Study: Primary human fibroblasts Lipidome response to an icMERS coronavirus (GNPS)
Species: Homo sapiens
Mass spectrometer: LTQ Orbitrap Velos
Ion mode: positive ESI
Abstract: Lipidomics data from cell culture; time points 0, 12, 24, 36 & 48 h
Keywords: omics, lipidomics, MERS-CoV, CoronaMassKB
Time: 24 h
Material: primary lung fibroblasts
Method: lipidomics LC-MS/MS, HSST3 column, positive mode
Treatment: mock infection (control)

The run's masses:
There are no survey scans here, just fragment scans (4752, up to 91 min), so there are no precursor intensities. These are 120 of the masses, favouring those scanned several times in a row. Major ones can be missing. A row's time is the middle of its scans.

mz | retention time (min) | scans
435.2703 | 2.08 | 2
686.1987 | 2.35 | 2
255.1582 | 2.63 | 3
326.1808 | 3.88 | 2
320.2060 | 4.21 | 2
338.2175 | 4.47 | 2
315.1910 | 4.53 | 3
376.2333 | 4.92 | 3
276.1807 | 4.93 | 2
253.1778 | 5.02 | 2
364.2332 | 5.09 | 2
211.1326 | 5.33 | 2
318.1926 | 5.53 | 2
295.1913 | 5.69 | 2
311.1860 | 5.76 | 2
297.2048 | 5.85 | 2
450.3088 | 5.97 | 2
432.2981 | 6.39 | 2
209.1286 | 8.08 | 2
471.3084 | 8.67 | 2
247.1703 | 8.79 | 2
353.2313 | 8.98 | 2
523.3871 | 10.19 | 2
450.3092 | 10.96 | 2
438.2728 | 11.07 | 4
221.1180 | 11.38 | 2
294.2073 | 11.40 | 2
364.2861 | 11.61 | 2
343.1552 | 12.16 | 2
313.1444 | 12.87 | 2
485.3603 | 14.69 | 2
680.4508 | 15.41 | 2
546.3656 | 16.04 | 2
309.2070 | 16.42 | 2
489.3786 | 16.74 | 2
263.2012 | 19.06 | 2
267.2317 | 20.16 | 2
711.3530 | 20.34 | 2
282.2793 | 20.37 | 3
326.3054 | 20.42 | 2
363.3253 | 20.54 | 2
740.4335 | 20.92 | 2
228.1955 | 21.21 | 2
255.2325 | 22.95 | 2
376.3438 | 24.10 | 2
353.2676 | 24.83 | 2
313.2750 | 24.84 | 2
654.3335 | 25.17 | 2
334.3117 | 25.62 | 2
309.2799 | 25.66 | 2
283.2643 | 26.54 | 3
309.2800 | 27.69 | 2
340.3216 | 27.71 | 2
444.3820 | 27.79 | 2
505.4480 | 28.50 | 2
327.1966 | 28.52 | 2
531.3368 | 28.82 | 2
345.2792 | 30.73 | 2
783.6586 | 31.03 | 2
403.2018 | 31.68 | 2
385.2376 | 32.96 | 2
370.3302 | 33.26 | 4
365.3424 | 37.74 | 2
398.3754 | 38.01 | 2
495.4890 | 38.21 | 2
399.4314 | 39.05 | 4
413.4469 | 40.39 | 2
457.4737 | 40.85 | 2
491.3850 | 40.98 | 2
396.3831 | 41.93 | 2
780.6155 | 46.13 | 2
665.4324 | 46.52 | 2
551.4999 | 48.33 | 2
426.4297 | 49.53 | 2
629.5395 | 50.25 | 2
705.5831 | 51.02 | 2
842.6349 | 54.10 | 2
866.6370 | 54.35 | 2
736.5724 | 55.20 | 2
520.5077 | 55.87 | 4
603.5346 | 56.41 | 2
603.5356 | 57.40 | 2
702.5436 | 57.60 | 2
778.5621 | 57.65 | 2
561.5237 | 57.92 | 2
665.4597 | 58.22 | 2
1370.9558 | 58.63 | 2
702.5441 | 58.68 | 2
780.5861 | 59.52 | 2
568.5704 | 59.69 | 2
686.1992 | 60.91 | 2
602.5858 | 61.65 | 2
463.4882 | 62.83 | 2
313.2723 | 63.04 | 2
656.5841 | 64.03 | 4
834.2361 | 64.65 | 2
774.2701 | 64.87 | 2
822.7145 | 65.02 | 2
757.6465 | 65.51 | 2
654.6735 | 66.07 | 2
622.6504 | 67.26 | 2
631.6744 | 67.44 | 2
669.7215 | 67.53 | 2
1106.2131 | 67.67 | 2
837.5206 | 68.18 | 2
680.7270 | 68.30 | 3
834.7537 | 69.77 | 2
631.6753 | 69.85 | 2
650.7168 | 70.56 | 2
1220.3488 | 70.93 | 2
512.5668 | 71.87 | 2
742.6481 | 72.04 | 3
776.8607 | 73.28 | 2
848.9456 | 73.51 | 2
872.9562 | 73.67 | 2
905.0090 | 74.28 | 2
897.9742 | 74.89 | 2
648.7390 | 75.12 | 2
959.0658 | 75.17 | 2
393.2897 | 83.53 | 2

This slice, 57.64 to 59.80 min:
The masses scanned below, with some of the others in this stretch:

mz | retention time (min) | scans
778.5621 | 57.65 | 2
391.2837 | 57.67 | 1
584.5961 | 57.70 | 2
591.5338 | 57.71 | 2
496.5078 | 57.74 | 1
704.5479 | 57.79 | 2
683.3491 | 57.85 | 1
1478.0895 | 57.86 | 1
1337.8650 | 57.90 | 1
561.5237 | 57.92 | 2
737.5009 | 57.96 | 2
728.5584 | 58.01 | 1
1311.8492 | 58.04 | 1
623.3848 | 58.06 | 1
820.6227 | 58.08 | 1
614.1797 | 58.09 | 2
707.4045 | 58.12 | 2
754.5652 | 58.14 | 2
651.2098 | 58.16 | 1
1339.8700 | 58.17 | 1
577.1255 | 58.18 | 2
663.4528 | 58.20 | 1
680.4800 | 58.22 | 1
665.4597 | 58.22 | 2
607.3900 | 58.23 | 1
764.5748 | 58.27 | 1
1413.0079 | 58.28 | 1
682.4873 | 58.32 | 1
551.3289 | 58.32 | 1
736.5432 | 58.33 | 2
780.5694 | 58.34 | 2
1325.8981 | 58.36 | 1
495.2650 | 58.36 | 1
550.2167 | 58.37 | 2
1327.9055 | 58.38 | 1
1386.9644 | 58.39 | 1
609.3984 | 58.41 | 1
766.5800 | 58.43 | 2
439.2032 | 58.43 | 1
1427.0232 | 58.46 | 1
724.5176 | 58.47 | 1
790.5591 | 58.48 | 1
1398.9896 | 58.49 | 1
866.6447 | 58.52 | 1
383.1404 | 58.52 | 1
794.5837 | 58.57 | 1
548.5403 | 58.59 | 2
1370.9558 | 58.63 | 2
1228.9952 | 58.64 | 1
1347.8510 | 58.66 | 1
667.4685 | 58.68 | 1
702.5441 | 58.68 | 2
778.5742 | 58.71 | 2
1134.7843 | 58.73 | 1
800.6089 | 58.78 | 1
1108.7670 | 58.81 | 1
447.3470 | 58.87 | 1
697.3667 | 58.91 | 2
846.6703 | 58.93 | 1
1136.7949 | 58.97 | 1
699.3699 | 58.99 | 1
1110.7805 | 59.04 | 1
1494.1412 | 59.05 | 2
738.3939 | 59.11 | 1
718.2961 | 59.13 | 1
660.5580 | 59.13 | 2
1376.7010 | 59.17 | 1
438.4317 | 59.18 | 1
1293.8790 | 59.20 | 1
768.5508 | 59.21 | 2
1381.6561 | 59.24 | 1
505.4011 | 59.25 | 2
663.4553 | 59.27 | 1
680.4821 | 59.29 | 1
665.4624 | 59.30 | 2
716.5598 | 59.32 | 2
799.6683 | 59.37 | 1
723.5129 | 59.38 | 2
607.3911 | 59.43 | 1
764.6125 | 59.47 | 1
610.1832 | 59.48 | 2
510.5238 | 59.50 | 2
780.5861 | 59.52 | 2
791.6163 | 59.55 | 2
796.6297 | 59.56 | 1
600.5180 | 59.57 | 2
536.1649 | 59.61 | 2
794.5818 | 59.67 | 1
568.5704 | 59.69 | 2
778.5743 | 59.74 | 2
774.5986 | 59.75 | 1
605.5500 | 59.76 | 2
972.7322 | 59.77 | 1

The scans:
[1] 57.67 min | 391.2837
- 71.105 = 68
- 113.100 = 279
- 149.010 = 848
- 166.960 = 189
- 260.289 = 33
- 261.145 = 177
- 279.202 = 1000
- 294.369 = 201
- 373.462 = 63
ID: Composition C24H39O4+; not identified further. This scan alone may not settle the call. Much of the strong signal is not assigned to this ion.

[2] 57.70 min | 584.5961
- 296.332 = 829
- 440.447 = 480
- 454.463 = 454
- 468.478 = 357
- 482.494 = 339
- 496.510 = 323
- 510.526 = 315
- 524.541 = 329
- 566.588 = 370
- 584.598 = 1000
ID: Ion formula probably C37H78NO3+.
Peaks:
- m/z 296.332 C20H42N+
- m/z 440.447 C28H58NO2+ loss of C9H20O
- m/z 454.463 C29H60NO2+ loss of C8H18O
- m/z 468.478 C30H62NO2+ loss of C7H16O
- m/z 482.494 C31H64NO2+ loss of C6H14O
- m/z 496.510 C32H66NO2+ loss of C5H12O
- m/z 510.526 C33H68NO2+ loss of C4H10O
- m/z 524.541 C34H70NO2+ loss of C3H8O
- m/z 566.588 C37H76NO2+ loss of H2O
- m/z 584.598 C37H78NO3+ precursor

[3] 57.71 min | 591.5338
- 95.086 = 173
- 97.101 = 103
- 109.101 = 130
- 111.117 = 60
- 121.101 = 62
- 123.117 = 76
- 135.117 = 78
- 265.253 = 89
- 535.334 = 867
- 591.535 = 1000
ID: Ion formula probably C38H71O4+.

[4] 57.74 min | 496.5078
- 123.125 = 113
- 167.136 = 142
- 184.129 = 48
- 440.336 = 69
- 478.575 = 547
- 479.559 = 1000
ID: Likely inorganic or metal-containing ion. This scan alone may not settle the call.

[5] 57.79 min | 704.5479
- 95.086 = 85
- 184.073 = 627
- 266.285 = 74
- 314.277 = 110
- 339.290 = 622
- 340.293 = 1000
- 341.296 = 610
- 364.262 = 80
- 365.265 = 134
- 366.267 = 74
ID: Small ions: 95.086 C7H11+.

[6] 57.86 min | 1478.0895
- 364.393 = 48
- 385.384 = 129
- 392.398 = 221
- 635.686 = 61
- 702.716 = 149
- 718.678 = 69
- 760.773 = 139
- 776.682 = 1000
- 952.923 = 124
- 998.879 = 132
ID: Ion formula probably C82H156N2NaO14P2+. This ion alone may not settle the call. Much of the strong signal is not assigned to this ion.

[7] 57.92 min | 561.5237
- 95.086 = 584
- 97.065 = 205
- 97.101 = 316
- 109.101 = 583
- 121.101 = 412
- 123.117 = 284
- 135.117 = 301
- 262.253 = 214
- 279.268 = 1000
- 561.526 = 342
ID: Likely formula C37H68O3 ([M+H]+, ion C37H69O3+).
Peaks:
- m/z 95.086 C7H11+
- m/z 97.065 C6H9O+
- m/z 97.101 C7H13+
- m/z 109.101 C8H13+
- m/z 121.101 C9H13+
- m/z 123.117 C9H15+
- m/z 135.117 C10H15+
- m/z 279.268 C19H35O+
- m/z 561.526 C37H69O3+ precursor

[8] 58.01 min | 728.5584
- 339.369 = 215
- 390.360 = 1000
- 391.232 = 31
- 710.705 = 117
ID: Probably PE 36:1, C41H80NO8P, as [M+H-H2O]+.
Peaks:
- m/z 390.360 C22H48NO4+

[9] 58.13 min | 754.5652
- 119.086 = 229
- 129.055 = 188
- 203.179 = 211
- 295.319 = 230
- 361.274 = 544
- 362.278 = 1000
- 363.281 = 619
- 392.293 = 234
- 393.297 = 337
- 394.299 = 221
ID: Small ions: 119.086 C9H11+.

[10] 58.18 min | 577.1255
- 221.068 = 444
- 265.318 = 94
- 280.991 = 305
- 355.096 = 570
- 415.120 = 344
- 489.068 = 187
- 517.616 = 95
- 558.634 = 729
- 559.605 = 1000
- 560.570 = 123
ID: Likely siloxane background ion. This scan alone may not settle the call.

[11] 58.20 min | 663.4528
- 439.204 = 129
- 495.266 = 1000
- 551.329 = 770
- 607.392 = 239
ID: Likely Tris(2,4-di-tert-butylphenyl)phosphate, CC(C)(C)c1ccc(OP(=O)(Oc2ccc(C(C)(C)C)cc2C(C)(C)C)Oc2ccc(C(C)(C)C)cc2C(C)(C)C)c(C(C)(C)C)c1 or a close isomer (C42H63O4P, [M+H]+). Class: Organic phosphoric acids and derivatives.
Peaks:
- m/z 439.204 C26H32O4P+
- m/z 495.266 C30H40O4P+ loss of C12H24
- m/z 551.329 C34H48O4P+ loss of C8H16
- m/z 607.392 C38H56O4P+ loss of C4H8
Chance of each structure for C42H63O4P [M+H]+:
- 0.40 Tris(2,4-di-tert-butylphenyl)phosphate, CC(C)(C)c1ccc(OP(=O)(Oc2ccc(C(C)(C)C)cc2C(C)(C)C)Oc2ccc(C(C)(C)C)cc2C(C)(C)C)c(C(C)(C)C)c1
- 0.04 tris(3,5-ditert-butylphenyl) phosphate, CC(C)(C)c1cc(OP(=O)(Oc2cc(C(C)(C)C)cc(C(C)(C)C)c2)Oc2cc(C(C)(C)C)cc(C(C)(C)C)c2)cc(C(C)(C)C)c1
- 0.56 not listed

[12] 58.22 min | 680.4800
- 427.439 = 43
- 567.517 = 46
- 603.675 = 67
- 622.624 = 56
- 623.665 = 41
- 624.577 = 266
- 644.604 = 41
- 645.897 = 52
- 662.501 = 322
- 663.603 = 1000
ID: Composition C42H67NO4P+; not identified further. This ion alone may not settle the call. Much of the strong signal is not assigned to this ion.

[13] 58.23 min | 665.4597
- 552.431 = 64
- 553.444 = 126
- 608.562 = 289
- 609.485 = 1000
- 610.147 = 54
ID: Ion formula probably C42H64O4P+. What was isolated is the M+2 isotope of that ion.

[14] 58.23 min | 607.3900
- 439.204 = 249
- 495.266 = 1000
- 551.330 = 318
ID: Likely formula C38H55O4P ([M+H]+, ion C38H56O4P+). Class: Organic phosphoric acids and derivatives.
Peaks:
- m/z 439.204 C26H32O4P+ loss of C12H24
- m/z 495.266 C30H40O4P+ loss of C8H16
- m/z 551.330 C34H48O4P+ loss of C4H8
Chance of each structure for C38H55O4P [M+H]+:
- 0.16 CC(C)(C)c1ccc(OP(=O)(Oc2ccc(C(C)(C)C)cc2C(C)(C)C)Oc2ccc(C(C)(C)C)cc2C(C)(C)C)cc1 (in silico)
- 0.04 (2-tert-butylphenyl) bis(2,4-ditert-butylphenyl) phosphate, CC(C)(C)c1ccc(OP(=O)(Oc2ccccc2C(C)(C)C)Oc2ccc(C(C)(C)C)cc2C(C)(C)C)c(C(C)(C)C)c1
- 0.80 not listed

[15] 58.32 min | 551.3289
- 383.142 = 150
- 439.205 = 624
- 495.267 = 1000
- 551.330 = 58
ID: Likely formula C34H47O4P ([M+H]+, ion C34H48O4P+).
Peaks:
- m/z 383.142 C22H24O4P+ loss of C12H24
- m/z 439.205 C26H32O4P+ loss of C8H16
- m/z 495.267 C30H40O4P+ loss of C4H8
- m/z 551.330 C34H48O4P+ precursor
Chance of each structure for C34H47O4P [M+H]+:
- 0.26 bis(2,4-ditert-butylphenyl) phenyl phosphate, CC(C)(C)c1ccc(OP(=O)(Oc2ccccc2)Oc2ccc(C(C)(C)C)cc2C(C)(C)C)c(C(C)(C)C)c1
- 0.03 CC(C)(C)c1ccc(OP(=O)(Oc2ccc(C(C)(C)C)cc2)Oc2ccc(C(C)(C)C)cc2C(C)(C)C)cc1 (in silico)
- 0.71 not listed

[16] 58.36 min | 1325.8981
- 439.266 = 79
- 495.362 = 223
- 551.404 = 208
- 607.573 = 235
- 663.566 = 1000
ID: Ion formula probably C84H127O8P2+. This ion alone may not settle the call. Much of the strong signal is not assigned to this ion.

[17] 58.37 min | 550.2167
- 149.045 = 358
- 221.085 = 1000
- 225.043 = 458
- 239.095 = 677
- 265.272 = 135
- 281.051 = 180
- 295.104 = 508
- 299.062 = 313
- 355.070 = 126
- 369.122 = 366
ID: Unassigned.

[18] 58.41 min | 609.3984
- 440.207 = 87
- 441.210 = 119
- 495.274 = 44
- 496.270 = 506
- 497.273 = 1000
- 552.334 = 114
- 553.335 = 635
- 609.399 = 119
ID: Ion formula probably C38H56O4P+. What was isolated is the M+2 isotope of that ion.

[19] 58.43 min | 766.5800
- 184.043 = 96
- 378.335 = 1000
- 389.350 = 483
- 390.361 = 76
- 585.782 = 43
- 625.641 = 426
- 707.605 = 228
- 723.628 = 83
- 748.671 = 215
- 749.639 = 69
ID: Ion formula probably C44H81NO7P+. This scan alone may not settle the call.
Peaks:
- m/z 378.335 C24H44NO2+
- m/z 390.361 C22H48NO4+

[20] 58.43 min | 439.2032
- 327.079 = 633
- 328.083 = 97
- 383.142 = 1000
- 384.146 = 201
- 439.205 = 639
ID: Likely formula C26H31O4P ([M+H]+, ion C26H32O4P+).
Peaks:
- m/z 327.079 C18H16O4P+ loss of C8H16
- m/z 383.142 C22H24O4P+ loss of C4H8
- m/z 439.205 C26H32O4P+ precursor

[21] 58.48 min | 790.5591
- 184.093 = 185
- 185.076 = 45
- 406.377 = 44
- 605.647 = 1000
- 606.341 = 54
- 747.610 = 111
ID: Ion formula probably C42H81NO10P+. This scan alone may not settle the call. Much of the strong signal is not assigned to this ion.

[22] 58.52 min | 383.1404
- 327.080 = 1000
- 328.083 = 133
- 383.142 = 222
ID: Likely formula C22H23O4P ([M+H]+, ion C22H24O4P+). This scan alone may not settle the call.
Peaks:
- m/z 327.080 C18H16O4P+ loss of C4H8
- m/z 383.142 C22H24O4P+ precursor
Chance of each structure for C22H23O4P [M+H]+:
- 0.28 (2-tert-butylphenyl) diphenyl phosphate, CC(C)(C)c1ccccc1OP(=O)(Oc1ccccc1)Oc1ccccc1
- 0.20 (4-tert-butylphenyl) diphenyl phosphate, CC(C)(C)c1ccc(OP(=O)(Oc2ccccc2)Oc2ccccc2)cc1
- 0.52 not listed

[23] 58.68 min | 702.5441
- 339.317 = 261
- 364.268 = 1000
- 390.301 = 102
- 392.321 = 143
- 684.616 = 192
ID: Composition C39H77NO7P+; not identified further. This scan alone may not settle the call.

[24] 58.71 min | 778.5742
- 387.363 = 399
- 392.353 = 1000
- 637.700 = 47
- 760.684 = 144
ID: Composition C45H81NO7P+; not identified further. Class: Glycerophospholipids. This scan alone may not settle the call.
Peaks:
- m/z 387.363 C27H47O+
- m/z 392.353 C25H46NO2+

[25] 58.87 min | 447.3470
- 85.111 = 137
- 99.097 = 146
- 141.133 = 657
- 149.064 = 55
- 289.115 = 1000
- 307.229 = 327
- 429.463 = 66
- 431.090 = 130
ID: Ion formula probably C28H47O4+. Much of the strong signal is not assigned to this ion.

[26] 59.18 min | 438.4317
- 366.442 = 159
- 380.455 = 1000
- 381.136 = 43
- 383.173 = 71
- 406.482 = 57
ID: Composition C28H56NO2+; not identified further. This scan alone may not settle the call. Much of the strong signal is not assigned to this ion.

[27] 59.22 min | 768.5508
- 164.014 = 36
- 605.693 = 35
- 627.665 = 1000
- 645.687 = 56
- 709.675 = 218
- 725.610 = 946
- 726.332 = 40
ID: Composition C41H80NNaO8P+; not identified further. This scan alone may not settle the call. Much of the strong signal is not assigned to this ion.

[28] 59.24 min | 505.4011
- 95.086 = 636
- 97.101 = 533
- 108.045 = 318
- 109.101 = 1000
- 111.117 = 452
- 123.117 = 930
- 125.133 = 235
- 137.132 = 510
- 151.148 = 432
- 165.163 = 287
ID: Tentative formulas, best first: C30H53N2O4+, score 0.26; C35H53O2+, score 0.08. Small ions: 125.133 C9H17+, 123.117 C9H15+, 111.117 C8H15+, 109.101 C8H13+, 97.101 C7H13+, 95.086 C7H11+.

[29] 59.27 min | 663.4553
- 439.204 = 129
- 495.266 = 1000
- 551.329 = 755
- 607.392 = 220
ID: Likely Tris(2,4-di-tert-butylphenyl)phosphate, CC(C)(C)c1ccc(OP(=O)(Oc2ccc(C(C)(C)C)cc2C(C)(C)C)Oc2ccc(C(C)(C)C)cc2C(C)(C)C)c(C(C)(C)C)c1 or a close isomer (C42H63O4P, [M+H]+). Class: Organic phosphoric acids and derivatives.
Peaks:
- m/z 439.204 C26H32O4P+
- m/z 495.266 C30H40O4P+ loss of C12H24
- m/z 551.329 C34H48O4P+ loss of C8H16
- m/z 607.392 C38H56O4P+ loss of C4H8
Chance of each structure for C42H63O4P [M+H]+:
- 0.40 Tris(2,4-di-tert-butylphenyl)phosphate, CC(C)(C)c1ccc(OP(=O)(Oc2ccc(C(C)(C)C)cc2C(C)(C)C)Oc2ccc(C(C)(C)C)cc2C(C)(C)C)c(C(C)(C)C)c1
- 0.04 tris(3,5-ditert-butylphenyl) phosphate, CC(C)(C)c1cc(OP(=O)(Oc2cc(C(C)(C)C)cc(C(C)(C)C)c2)Oc2cc(C(C)(C)C)cc(C(C)(C)C)c2)cc(C(C)(C)C)c1
- 0.56 not listed

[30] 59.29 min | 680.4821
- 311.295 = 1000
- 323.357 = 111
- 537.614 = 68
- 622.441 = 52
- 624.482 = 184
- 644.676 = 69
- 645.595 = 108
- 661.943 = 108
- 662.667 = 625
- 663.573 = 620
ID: Composition C42H67NO4P+; not identified further. This ion alone may not settle the call.

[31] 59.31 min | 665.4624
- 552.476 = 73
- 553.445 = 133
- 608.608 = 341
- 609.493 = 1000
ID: Ion formula probably C42H64O4P+. What was isolated is the M+2 isotope of that ion.

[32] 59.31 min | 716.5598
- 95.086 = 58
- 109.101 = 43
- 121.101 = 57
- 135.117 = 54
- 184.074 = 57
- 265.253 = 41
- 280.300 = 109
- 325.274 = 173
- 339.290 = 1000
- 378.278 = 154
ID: Likely formula C40H78NO7P ([M+H]+, ion C40H79NO7P+). Class: Glycerophospholipids.
Peaks:
- m/z 95.086 C7H11+
- m/z 109.101 C8H13+
- m/z 121.101 C9H13+
- m/z 135.117 C10H15+
- m/z 184.074 C5H15NO4P+
- m/z 265.253 C18H33O+
- m/z 280.300 C19H38N+
- m/z 325.274 C20H37O3+
- m/z 339.290 C21H39O3+

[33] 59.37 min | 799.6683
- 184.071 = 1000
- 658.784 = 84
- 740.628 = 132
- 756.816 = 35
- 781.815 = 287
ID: Ion formula probably C46H92N2O6P+. This scan alone may not settle the call.

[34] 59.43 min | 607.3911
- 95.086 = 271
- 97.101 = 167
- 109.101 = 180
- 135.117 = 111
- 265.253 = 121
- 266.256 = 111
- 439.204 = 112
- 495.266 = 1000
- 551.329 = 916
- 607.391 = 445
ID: Likely formula C38H55O4P ([M+H]+, ion C38H56O4P+).
Peaks:
- m/z 95.086 C7H11+
- m/z 97.101 C7H13+
- m/z 109.101 C8H13+
- m/z 135.117 C10H15+
- m/z 265.253 C18H33O+
- m/z 439.204 C26H32O4P+ loss of C12H24
- m/z 495.266 C30H40O4P+ loss of C8H16
- m/z 551.329 C34H48O4P+ loss of C4H8
- m/z 607.391 C38H56O4P+ precursor
Chance of each structure for C38H55O4P [M+H]+:
- 0.15 CC(C)(C)c1ccc(OP(=O)(Oc2ccc(C(C)(C)C)cc2C(C)(C)C)Oc2ccc(C(C)(C)C)cc2C(C)(C)C)cc1 (in silico)
- 0.06 (2-tert-butylphenyl) bis(2,4-ditert-butylphenyl) phosphate, CC(C)(C)c1ccc(OP(=O)(Oc2ccccc2C(C)(C)C)Oc2ccc(C(C)(C)C)cc2C(C)(C)C)c(C(C)(C)C)c1
- 0.79 not listed

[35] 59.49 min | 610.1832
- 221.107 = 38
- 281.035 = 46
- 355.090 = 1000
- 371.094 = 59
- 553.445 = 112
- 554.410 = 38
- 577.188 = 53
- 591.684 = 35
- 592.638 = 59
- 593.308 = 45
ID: Likely siloxane background ion. This scan alone may not settle the call.

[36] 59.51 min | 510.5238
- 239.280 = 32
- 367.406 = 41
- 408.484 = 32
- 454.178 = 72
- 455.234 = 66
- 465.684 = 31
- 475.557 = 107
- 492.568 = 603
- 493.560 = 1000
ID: Ion formula probably C33H68NO2+. This scan alone may not settle the call.

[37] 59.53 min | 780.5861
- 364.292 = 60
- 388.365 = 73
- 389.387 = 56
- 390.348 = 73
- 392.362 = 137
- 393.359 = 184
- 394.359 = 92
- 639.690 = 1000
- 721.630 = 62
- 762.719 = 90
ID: Ion formula probably C45H83NO7P+. This scan alone may not settle the call. Much of the strong signal is not assigned to this ion.

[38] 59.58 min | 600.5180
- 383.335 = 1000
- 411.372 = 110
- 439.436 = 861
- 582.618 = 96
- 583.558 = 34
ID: Composition C35H70NO6+; not identified further. This scan alone may not settle the call.

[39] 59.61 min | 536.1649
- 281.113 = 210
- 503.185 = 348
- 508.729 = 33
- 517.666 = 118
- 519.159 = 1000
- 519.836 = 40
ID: Likely siloxane background ion. This scan alone may not settle the call.

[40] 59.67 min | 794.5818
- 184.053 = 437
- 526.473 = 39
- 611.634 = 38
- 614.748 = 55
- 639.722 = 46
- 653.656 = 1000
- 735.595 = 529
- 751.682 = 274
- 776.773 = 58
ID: Ion formula probably C44H86KNO6P+. This ion alone may not settle the call. Much of the strong signal is not assigned to this ion.

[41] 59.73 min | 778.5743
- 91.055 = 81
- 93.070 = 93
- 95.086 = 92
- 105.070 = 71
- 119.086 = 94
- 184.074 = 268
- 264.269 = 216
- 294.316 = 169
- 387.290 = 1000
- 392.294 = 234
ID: Ion formula probably C45H81NO7P+. Class: Glycerophospholipids. This scan alone may not settle the call.
Peaks:
- m/z 91.055 C7H7+
- m/z 93.070 C7H9+
- m/z 95.086 C7H11+
- m/z 105.070 C8H9+
- m/z 119.086 C9H11+
- m/z 184.074 C5H15NO4P+
- m/z 264.269 C18H34N+
- m/z 294.316 C20H40N+
- m/z 387.290 C25H39O3+

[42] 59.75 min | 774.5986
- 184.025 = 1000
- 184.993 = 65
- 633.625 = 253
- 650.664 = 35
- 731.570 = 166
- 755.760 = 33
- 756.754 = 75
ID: Ion formula probably C43H85NO8P+. This scan alone may not settle the call.
Peaks:
- m/z 184.025 C7H6NO5+

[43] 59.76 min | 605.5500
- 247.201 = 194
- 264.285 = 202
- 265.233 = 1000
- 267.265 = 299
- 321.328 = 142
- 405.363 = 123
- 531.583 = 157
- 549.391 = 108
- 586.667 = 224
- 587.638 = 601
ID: Composition C39H73O4+; not identified further. This scan alone may not settle the call.

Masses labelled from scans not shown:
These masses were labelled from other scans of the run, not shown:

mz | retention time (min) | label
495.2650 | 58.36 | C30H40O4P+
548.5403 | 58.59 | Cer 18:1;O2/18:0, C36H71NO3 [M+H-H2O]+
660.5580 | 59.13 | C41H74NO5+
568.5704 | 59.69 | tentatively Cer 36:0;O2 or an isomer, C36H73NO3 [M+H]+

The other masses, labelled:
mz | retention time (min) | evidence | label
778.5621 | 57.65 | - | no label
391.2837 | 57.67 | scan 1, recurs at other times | probably C24H39O4+ (the spectrum may be mixed) (perhaps background, or a peak's tail)
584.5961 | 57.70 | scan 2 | tentatively C37H78NO3+
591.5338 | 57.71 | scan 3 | tentatively C38H71O4+
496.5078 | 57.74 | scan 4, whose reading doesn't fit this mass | no label
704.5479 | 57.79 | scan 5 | no label
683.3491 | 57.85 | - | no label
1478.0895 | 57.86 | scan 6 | tentatively C82H156N2NaO14P2+ (the spectrum may be mixed)
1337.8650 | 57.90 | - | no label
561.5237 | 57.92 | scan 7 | probably C37H68O3 [M+H]+
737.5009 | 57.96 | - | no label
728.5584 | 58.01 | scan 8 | likely PE 36:1, C41H80NO8P [M+H-H2O]+
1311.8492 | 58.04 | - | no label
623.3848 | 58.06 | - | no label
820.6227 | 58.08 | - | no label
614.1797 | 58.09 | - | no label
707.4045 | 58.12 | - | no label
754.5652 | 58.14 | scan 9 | no label
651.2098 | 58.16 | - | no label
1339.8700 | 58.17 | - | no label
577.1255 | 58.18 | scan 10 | probably a siloxane background ion
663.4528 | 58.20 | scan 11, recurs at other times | likely Tris(2,4-di-tert-butylphenyl)phosphate or an isomer, C42H63O4P [M+H]+, usually a lab contaminant (perhaps background, or a peak's tail)
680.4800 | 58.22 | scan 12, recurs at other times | probably C42H67NO4P+ (the spectrum may be mixed) (perhaps background, or a peak's tail)
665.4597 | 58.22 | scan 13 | perhaps an isotope peak of C42H64O4P+
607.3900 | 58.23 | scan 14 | probably C38H55O4P [M+H]+
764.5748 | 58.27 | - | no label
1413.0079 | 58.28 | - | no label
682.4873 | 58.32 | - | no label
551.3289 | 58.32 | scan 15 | probably C34H47O4P [M+H]+
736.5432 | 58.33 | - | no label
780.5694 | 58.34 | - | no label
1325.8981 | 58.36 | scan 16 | tentatively C84H127O8P2+ (the spectrum may be mixed)
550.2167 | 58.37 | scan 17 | no label
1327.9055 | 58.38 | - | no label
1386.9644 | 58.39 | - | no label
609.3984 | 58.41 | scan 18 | perhaps an isotope peak of C38H56O4P+
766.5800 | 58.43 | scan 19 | tentatively C44H81NO7P+
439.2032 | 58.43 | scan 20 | probably C26H31O4P [M+H]+
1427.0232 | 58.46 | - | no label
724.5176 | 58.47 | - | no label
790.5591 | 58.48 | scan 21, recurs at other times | tentatively C42H81NO10P+ (the spectrum may be mixed) (perhaps background, or a peak's tail)
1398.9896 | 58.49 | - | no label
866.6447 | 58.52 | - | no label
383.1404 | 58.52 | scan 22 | probably C22H23O4P [M+H]+
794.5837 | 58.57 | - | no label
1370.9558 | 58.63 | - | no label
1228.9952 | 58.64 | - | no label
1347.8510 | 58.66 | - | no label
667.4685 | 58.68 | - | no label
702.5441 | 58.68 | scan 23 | probably C39H77NO7P+
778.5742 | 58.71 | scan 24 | probably C45H81NO7P+
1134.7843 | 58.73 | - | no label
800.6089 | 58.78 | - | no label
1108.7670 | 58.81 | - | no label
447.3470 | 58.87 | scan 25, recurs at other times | tentatively C28H47O4+ (the spectrum may be mixed) (perhaps background, or a peak's tail)
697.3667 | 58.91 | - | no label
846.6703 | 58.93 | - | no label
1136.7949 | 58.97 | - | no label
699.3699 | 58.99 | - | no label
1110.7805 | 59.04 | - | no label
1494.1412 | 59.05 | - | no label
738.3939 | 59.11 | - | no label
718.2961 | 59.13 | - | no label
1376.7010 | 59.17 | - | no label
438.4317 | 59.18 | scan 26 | probably C28H56NO2+ (the spectrum may be mixed)
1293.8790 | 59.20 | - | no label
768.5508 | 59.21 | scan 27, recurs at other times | probably C41H80NNaO8P+ (the spectrum may be mixed) (perhaps background, or a peak's tail)
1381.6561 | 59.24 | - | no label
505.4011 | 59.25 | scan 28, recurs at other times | no label (perhaps background, or a peak's tail)
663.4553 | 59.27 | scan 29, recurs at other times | likely Tris(2,4-di-tert-butylphenyl)phosphate or an isomer, C42H63O4P [M+H]+, usually a lab contaminant (perhaps background, or a peak's tail)
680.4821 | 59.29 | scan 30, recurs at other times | probably C42H67NO4P+ (perhaps background, or a peak's tail)
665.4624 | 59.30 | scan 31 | perhaps an isotope peak of C42H64O4P+
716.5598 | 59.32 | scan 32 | probably C40H78NO7P [M+H]+
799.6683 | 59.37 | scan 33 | tentatively C46H92N2O6P+
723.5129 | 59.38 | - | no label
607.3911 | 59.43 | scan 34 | probably C38H55O4P [M+H]+
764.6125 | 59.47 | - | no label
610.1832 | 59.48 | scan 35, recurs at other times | probably a siloxane background ion (perhaps background, or a peak's tail)
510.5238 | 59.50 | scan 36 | tentatively C33H68NO2+
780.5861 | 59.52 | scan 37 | tentatively C45H83NO7P+ (the spectrum may be mixed)
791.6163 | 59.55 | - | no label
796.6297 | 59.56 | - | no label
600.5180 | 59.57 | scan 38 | probably C35H70NO6+
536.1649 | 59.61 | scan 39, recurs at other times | probably a siloxane background ion (perhaps background, or a peak's tail)
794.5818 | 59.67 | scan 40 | tentatively C44H86KNO6P+ (the spectrum may be mixed)
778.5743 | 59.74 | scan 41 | tentatively C45H81NO7P+
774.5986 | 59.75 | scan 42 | tentatively C43H85NO8P+
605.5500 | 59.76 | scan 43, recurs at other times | probably C39H73O4+ (perhaps background, or a peak's tail)
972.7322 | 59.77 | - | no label